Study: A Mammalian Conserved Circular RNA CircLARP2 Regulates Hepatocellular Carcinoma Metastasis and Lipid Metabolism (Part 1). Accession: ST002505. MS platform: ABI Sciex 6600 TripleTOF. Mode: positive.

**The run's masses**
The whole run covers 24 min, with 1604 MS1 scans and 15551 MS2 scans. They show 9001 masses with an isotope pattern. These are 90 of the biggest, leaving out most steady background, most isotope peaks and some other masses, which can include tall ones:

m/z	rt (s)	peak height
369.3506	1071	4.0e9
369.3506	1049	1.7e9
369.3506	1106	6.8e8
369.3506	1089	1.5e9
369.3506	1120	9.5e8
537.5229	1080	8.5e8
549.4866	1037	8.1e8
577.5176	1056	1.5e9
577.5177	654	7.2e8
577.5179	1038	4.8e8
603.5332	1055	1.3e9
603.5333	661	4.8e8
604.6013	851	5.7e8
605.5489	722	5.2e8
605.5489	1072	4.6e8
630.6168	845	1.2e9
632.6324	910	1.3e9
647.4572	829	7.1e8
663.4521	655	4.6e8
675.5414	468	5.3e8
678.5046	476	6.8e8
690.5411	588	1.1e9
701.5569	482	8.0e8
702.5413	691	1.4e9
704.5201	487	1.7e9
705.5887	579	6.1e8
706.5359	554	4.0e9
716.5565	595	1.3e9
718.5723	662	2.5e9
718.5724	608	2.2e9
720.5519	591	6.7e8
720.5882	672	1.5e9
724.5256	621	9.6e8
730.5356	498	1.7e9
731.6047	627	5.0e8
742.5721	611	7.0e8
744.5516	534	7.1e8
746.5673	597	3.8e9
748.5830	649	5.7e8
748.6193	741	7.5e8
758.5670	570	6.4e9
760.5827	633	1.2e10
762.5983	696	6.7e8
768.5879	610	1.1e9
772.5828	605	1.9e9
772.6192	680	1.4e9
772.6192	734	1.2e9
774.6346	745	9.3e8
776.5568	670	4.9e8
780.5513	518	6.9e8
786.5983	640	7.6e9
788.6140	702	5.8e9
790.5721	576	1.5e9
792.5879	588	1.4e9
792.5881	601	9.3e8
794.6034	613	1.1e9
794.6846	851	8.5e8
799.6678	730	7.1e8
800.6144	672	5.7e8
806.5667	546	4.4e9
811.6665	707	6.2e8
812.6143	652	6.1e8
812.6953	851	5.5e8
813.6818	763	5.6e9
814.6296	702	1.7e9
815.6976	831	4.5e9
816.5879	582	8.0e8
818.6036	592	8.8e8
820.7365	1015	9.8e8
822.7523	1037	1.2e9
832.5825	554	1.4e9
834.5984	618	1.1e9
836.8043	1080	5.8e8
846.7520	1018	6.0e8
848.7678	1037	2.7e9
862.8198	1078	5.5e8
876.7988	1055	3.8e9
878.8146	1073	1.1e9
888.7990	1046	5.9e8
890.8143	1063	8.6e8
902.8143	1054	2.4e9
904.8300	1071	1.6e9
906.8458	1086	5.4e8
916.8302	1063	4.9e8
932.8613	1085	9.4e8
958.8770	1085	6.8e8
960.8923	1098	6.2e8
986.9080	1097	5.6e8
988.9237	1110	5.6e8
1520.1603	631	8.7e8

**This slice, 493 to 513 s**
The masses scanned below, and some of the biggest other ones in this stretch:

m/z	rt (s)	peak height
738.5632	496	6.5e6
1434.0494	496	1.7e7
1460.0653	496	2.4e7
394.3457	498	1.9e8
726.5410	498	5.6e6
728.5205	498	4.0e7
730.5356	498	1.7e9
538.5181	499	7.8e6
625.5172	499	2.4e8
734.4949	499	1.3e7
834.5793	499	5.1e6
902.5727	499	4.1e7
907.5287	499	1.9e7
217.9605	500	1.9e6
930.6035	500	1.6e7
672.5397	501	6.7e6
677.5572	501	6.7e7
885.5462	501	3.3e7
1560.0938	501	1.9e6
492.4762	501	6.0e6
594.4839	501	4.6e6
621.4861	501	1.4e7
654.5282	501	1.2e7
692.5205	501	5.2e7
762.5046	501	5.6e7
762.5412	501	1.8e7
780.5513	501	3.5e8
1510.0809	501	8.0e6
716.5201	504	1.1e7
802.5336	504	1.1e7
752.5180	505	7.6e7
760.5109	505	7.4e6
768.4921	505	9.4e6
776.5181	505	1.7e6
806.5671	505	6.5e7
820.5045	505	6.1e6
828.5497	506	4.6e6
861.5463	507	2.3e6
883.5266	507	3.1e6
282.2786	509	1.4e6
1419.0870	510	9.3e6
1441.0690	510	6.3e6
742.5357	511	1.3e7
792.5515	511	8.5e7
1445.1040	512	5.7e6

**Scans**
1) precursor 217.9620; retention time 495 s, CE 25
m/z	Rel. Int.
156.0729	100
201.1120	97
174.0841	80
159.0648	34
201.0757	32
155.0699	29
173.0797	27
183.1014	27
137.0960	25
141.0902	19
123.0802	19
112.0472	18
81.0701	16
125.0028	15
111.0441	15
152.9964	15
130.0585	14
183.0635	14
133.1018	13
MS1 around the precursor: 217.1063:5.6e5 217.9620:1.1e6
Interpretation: No confident formula. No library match.

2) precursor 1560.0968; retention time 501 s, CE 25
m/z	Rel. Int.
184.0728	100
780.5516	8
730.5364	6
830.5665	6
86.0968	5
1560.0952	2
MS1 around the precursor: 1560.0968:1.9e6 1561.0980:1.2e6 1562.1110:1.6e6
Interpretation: Probably PC 36:5, C44H78NO8P, as [2M+H]+. Another ion of the same compound would help confirm this. Estimated probability 0.89.
Annotated peaks: m/z 1560.0952 precursor | m/z 184.0728 C5H15NO4P+ | m/z 86.0968 C5H12N+

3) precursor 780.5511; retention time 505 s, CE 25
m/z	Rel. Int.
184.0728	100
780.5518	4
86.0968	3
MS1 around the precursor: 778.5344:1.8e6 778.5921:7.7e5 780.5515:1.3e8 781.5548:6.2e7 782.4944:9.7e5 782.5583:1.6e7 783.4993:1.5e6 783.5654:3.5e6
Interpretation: Elutes with scan 2, and the two masses fit one molecule, C44H78NO8P, as [2M+H]+ there and [M+H]+ here. That would make the ion C44H79NO8P+.
Annotated peaks: m/z 780.5518 precursor | m/z 184.0728 C5H15NO4P+

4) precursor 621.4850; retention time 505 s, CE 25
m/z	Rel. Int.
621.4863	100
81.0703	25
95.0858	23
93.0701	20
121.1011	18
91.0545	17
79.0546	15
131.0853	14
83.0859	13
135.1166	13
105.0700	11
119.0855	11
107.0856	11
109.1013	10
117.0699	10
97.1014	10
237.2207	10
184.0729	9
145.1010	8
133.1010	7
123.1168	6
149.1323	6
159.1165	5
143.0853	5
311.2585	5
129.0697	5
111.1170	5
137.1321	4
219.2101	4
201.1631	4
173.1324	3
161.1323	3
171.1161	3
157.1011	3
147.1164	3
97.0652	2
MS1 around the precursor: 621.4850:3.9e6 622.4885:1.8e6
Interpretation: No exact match. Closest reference: DG 36:6 ([M+H-H2O]+ 595.4721), shifted by +26.0157 (+C2H2). That gives C41H65O4+. Reads as C2H2 more (two carbons and a double bond). The link is tentative.
Annotated peaks: m/z 621.4863 precursor | m/z 201.1631 C15H21+ | m/z 173.1324 C13H17+ | m/z 171.1161 C13H15+ | m/z 161.1323 C12H17+ | m/z 159.1165 C12H15+ | m/z 157.1011 C12H13+ | m/z 149.1323 C11H17+ | m/z 147.1164 C11H15+ | m/z 145.1010 C11H13+ | m/z 143.0853 C11H11+ | m/z 137.1321 C10H17+ | m/z 135.1166 C10H15+ | m/z 133.1010 C10H13+ | m/z 131.0853 C10H11+ | m/z 123.1168 C9H15+ | m/z 121.1011 C9H13+ | m/z 119.0855 C9H11+ | m/z 117.0699 C9H9+ | m/z 111.1170 C8H15+ | m/z 109.1013 C8H13+ | m/z 107.0856 C8H11+ | m/z 105.0700 C8H9+ | m/z 97.1014 C7H13+ | m/z 95.0858 C7H11+ | m/z 93.0701 C7H9+ | m/z 91.0545 C7H7+ | m/z 83.0859 C6H11+ | m/z 81.0703 C6H9+ | m/z 79.0546 C6H7+

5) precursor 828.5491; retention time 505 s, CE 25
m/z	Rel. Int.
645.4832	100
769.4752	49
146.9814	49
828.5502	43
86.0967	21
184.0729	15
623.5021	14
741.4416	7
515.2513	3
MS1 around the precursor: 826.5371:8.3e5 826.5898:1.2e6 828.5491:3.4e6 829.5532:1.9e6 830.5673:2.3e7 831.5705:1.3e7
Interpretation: C46H80NNaO8P+; most likely C46H80NO8P as [M+Na]+. No structure assigned. Estimated probability 0.96.
Annotated peaks: m/z 828.5502 precursor | m/z 645.4832 C34H71NaO7P+ | m/z 146.9814 C2H5NaO4P+ | m/z 86.0967 C5H12N+

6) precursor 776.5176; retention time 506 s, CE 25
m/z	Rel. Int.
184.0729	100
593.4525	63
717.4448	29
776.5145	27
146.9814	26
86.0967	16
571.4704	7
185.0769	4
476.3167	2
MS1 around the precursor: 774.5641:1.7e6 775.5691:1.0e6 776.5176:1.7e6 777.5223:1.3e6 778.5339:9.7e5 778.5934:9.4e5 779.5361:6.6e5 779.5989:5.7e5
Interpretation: The ion is C42H76NNaO8P+. Estimated probability 0.93. Class: Glycerophospholipids.
Annotated peaks: m/z 776.5145 precursor | m/z 717.4448 C39H67NaO8P+ loss of C3H9N | m/z 571.4704 C35H64NaO4+ | m/z 146.9814 C2H5NaO4P+ | m/z 86.0967 C5H12N+

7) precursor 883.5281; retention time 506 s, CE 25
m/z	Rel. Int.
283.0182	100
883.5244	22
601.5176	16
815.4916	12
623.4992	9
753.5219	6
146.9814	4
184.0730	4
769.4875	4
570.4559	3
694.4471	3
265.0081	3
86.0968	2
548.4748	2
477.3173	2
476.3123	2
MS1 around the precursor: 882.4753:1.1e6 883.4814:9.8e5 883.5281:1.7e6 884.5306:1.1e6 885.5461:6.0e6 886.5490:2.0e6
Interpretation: C45H81NaO13P+; most likely C45H81O13P as [M+Na]+. No structure assigned. Estimated probability 0.93.
Annotated peaks: m/z 883.5244 precursor | m/z 283.0182 C6H13NaO9P+ | m/z 146.9814 C2H5NaO4P+

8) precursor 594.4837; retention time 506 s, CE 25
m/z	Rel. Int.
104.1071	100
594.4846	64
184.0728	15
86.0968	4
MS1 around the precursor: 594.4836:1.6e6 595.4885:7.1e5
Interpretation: The ion is C32H69NO6P+. Estimated probability 1.00.
Annotated peaks: m/z 594.4846 precursor | m/z 184.0728 C5H15NO4P+ | m/z 104.1071 C5H14NO+

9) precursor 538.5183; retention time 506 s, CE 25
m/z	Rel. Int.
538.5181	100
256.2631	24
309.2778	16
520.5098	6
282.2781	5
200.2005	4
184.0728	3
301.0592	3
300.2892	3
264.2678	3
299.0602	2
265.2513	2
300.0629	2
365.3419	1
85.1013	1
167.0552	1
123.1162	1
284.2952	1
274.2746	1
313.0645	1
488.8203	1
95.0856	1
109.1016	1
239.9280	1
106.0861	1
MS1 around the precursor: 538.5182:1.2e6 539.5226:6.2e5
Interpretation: The ion is C34H68NO3+. Estimated probability 0.99.
Annotated peaks: m/z 538.5181 precursor | m/z 520.5098 C34H66NO2+ loss of H2O | m/z 365.3419 C24H45O2+ | m/z 300.2892 C18H38NO2+ | m/z 284.2952 C18H38NO+ | m/z 274.2746 C16H36NO2+ | m/z 256.2631 C16H34NO+ | m/z 200.2005 C12H26NO+ | m/z 123.1162 C9H15+ | m/z 85.1013 C6H13+

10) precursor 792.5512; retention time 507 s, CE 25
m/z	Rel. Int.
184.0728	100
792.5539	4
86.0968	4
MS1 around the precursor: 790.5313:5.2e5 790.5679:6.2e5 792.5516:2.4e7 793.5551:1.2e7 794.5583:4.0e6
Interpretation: Best ion formula, uncertain: C45H79NO8P+.
Annotated peaks: m/z 792.5539 precursor | m/z 184.0728 C5H15NO4P+

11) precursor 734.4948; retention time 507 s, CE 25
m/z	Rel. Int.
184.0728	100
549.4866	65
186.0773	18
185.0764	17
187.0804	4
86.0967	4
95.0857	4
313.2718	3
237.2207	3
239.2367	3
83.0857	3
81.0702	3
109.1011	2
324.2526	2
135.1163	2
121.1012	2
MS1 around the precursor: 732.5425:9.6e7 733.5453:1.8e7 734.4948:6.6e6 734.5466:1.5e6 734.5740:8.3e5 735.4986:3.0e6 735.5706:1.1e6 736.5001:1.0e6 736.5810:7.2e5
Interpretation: [M+H]+ of PS 32:1, C38H72NO10P (rule-based lipid annotation). Only the total of carbons and double bonds is known.
Annotated peaks: m/z 549.4866 C35H65O4+

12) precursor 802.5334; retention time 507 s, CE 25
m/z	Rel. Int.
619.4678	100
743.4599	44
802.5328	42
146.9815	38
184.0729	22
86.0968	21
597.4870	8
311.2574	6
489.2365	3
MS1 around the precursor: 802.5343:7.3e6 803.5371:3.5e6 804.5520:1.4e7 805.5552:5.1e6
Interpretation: C44H78NNaO8P+; most likely C44H78NO8P as [M+Na]+. No structure assigned. Estimated probability 0.96.
Annotated peaks: m/z 802.5328 precursor | m/z 619.4678 C32H69NaO7P+ | m/z 311.2574 C19H35O3+ | m/z 146.9815 C2H5NaO4P+ | m/z 86.0968 C5H12N+

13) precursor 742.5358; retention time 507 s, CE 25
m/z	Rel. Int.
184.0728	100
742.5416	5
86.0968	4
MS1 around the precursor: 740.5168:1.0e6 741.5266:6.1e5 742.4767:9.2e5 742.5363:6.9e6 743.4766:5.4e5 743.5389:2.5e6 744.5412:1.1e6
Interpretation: The ion is C41H77NO8P+. Estimated probability 0.99. Class: Glycerophospholipids.
Annotated peaks: m/z 742.5416 precursor | m/z 184.0728 C5H15NO4P+

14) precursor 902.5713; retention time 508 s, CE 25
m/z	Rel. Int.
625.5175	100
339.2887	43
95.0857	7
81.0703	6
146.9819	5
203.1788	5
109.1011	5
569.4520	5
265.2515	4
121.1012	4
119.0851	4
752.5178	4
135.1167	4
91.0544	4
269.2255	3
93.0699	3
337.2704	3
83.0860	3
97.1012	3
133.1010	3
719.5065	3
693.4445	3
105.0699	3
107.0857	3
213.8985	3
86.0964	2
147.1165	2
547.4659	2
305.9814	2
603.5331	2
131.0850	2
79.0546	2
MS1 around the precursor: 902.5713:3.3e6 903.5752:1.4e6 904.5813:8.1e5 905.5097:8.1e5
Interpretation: C47H85NO13P+; most likely C47H81O13P as [M+NH4]+. No structure assigned. Estimated probability 0.92.
Annotated peaks: m/z 339.2887 C21H39O3+ | m/z 203.1788 C15H23+ | m/z 121.1012 C9H13+ | m/z 119.0851 C9H11+ | m/z 109.1011 C8H13+ | m/z 95.0857 C7H11+ | m/z 81.0703 C6H9+

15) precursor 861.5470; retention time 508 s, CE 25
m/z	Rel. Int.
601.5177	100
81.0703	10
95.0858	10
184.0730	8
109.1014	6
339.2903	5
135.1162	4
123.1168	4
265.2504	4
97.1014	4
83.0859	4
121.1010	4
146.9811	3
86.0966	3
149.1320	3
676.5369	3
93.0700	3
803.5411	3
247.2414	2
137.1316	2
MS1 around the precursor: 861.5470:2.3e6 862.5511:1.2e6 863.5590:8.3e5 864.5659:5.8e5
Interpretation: Comes out with scan 7, and together they fit one molecule, C45H81O13P, as [M+Na]+ there and [M+H]+ here. That would make the ion C45H82O13P+.
Annotated peaks: m/z 601.5177 C39H69O4+ | m/z 339.2903 C21H39O3+ | m/z 135.1162 C10H15+ | m/z 123.1168 C9H15+ | m/z 109.1014 C8H13+ | m/z 95.0858 C7H11+ | m/z 81.0703 C6H9+

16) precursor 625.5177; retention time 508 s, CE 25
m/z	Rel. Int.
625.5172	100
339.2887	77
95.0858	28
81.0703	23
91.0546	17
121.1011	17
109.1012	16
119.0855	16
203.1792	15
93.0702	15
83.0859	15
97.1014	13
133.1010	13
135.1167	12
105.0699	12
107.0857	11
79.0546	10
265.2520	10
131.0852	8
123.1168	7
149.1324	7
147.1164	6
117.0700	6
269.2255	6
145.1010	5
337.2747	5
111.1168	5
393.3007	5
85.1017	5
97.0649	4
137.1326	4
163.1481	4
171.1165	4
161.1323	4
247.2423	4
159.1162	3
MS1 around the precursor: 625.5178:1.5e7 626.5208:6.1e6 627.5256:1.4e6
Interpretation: The ion is C41H69O4+. Estimated probability 0.98.
Annotated peaks: m/z 625.5172 precursor | m/z 393.3007 C24H41O4+ | m/z 339.2887 C21H39O3+ | m/z 337.2747 C21H37O3+ | m/z 265.2520 C18H33O+ | m/z 247.2423 C18H31+ | m/z 203.1792 C15H23+ | m/z 171.1165 C13H15+ | m/z 163.1481 C12H19+ | m/z 161.1323 C12H17+ | m/z 159.1162 C12H15+ | m/z 149.1324 C11H17+ | m/z 147.1164 C11H15+ | m/z 145.1010 C11H13+ | m/z 137.1326 C10H17+ | m/z 135.1167 C10H15+ | m/z 133.1010 C10H13+ | m/z 131.0852 C10H11+ | m/z 123.1168 C9H15+ | m/z 121.1011 C9H13+ | m/z 119.0855 C9H11+ | m/z 117.0700 C9H9+ | m/z 111.1168 C8H15+ | m/z 109.1012 C8H13+ | m/z 107.0857 C8H11+ | m/z 105.0699 C8H9+ | m/z 97.1014 C7H13+ | m/z 97.0649 C6H9O+ | m/z 95.0858 C7H11+ | m/z 93.0702 C7H9+ | m/z 91.0546 C7H7+ | m/z 85.1017 C6H13+ | m/z 83.0859 C6H11+ | m/z 81.0703 C6H9+ | m/z 79.0546 C6H7+

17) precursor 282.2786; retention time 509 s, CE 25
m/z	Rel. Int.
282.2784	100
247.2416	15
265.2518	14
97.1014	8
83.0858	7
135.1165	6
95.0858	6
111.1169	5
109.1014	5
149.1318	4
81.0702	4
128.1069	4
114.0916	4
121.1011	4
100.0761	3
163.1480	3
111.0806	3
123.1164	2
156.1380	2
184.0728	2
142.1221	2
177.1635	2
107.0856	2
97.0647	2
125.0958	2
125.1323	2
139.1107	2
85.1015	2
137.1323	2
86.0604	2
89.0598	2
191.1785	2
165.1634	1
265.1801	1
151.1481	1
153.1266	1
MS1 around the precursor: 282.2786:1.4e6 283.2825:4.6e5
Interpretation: The ion is C18H36NO+. Estimated probability 1.00.
Annotated peaks: m/z 282.2784 precursor | m/z 265.2518 C18H33O+ loss of NH3 | m/z 247.2416 C18H31+ loss of H2O + NH3 | m/z 165.1634 C12H21+ | m/z 156.1380 C9H18NO+ | m/z 153.1266 C10H17O+ | m/z 151.1481 C11H19+ | m/z 149.1318 C11H17+ | m/z 142.1221 C8H16NO+ | m/z 137.1323 C10H17+ | m/z 135.1165 C10H15+ | m/z 128.1069 C7H14NO+ | m/z 125.1323 C9H17+ | m/z 125.0958 C8H13O+ | m/z 123.1164 C9H15+ | m/z 121.1011 C9H13+ | m/z 114.0916 C6H12NO+ | m/z 111.1169 C8H15+ | m/z 111.0806 C7H11O+ | m/z 109.1014 C8H13+ | m/z 107.0856 C8H11+ | m/z 100.0761 C5H10NO+ | m/z 97.1014 C7H13+ | m/z 97.0647 C6H9O+ | m/z 95.0858 C7H11+ | m/z 86.0604 C4H8NO+ | m/z 85.1015 C6H13+ | m/z 83.0858 C6H11+ | m/z 81.0702 C6H9+

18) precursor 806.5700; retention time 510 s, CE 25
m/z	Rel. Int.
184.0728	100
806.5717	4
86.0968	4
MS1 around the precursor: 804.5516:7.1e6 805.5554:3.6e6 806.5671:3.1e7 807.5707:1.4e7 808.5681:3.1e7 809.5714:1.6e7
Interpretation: Elutes with scan 5, and the two masses fit one molecule, C46H80NO8P, as [M+Na]+ there and [M+H]+ here. Lipid PC 38:6 (C46H80NO8P, [M+H]+); chains and positions are not fixed. Estimated probability 0.96.
Annotated peaks: m/z 806.5717 precursor | m/z 184.0728 C5H15NO4P+

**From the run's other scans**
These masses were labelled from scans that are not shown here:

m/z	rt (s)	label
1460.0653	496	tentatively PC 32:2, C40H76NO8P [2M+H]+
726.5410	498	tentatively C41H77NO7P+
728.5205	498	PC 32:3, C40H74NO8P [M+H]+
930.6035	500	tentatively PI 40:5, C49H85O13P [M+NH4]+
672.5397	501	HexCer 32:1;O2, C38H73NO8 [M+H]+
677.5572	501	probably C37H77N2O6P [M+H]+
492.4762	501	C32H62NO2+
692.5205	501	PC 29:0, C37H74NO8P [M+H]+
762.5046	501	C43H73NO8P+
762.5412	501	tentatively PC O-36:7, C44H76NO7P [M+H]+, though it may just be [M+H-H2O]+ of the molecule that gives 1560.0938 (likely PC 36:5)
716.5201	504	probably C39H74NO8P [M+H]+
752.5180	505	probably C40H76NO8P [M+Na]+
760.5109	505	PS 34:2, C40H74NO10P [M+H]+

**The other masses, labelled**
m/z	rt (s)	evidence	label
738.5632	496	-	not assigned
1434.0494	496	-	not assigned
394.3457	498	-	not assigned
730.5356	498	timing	probably [M+H]+ of the molecule that gives 1460.0653 (tentatively PC 32:2)
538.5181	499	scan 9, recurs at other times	C34H68NO3+ (perhaps background, or a peak's tail)
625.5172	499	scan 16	C41H69O4+
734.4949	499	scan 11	PS 32:1, C38H72NO10P [M+H]+
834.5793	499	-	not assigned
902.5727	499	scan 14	probably C47H81O13P [M+NH4]+
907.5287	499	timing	probably [M+Na]+ of the molecule that gives 902.5727 (C47H81O13P)
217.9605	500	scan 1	not assigned
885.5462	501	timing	probably [M+H]+ of the molecule that gives 902.5727 (C47H81O13P)
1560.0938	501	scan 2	likely PC 36:5, C44H78NO8P [2M+H]+
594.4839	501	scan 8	C32H69NO6P+
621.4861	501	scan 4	C41H65O4+
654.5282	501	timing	probably [M+H-H2O]+ of the molecule that gives 672.5397 (HexCer 32:1;O2)
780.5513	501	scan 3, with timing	probably [M+H]+ of the molecule that gives 1560.0938 (likely PC 36:5)
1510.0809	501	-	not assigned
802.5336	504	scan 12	probably C44H78NO8P [M+Na]+
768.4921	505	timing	probably [M+K]+ of the molecule that gives 752.5180 (C40H76NO8P)
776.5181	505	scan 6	C42H76NNaO8P+
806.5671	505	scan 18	PC 38:6, C46H80NO8P [M+H]+
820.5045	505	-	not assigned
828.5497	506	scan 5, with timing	probably [M+Na]+ of the molecule that gives 806.5671 (PC 38:6)
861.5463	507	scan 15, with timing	probably [M+H]+ of the molecule that gives 883.5266 (C45H81O13P)
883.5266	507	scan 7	probably C45H81O13P [M+Na]+
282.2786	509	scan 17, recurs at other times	C18H36NO+ (perhaps background, or a peak's tail)
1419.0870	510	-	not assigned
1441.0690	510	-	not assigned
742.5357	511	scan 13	C41H77NO8P+
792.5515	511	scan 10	tentatively C45H79NO8P+
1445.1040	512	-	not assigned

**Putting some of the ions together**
- At 496 s, 2 masses probably come from one molecule, tentatively PC 32:2 (C40H76NO8P): 1460.0653 [2M+H]+ and 730.5356 [M+H]+.
- At 499 s, 3 masses probably come from one molecule, C47H81O13P: 902.5727 [M+NH4]+, 885.5462 [M+H]+ and 907.5287 [M+Na]+.
- At 501 s, 2 masses probably come from one molecule, HexCer 32:1;O2 (C38H73NO8): 672.5397 [M+H]+ and 654.5282 [M+H-H2O]+.
- At 501 s, 2 masses probably come from one molecule, likely PC 36:5 (C44H78NO8P): 1560.0938 [2M+H]+ and 780.5513 [M+H]+.
- At 505 s, 2 masses probably come from one molecule, C40H76NO8P: 752.5180 [M+Na]+ and 768.4921 [M+K]+.
- At 505 s, 2 masses probably come from one molecule, PC 38:6 (C46H80NO8P): 806.5671 [M+H]+ and 828.5497 [M+Na]+.
- At 507 s, 2 masses probably come from one molecule, C45H81O13P: 883.5266 [M+Na]+ and 861.5463 [M+H]+.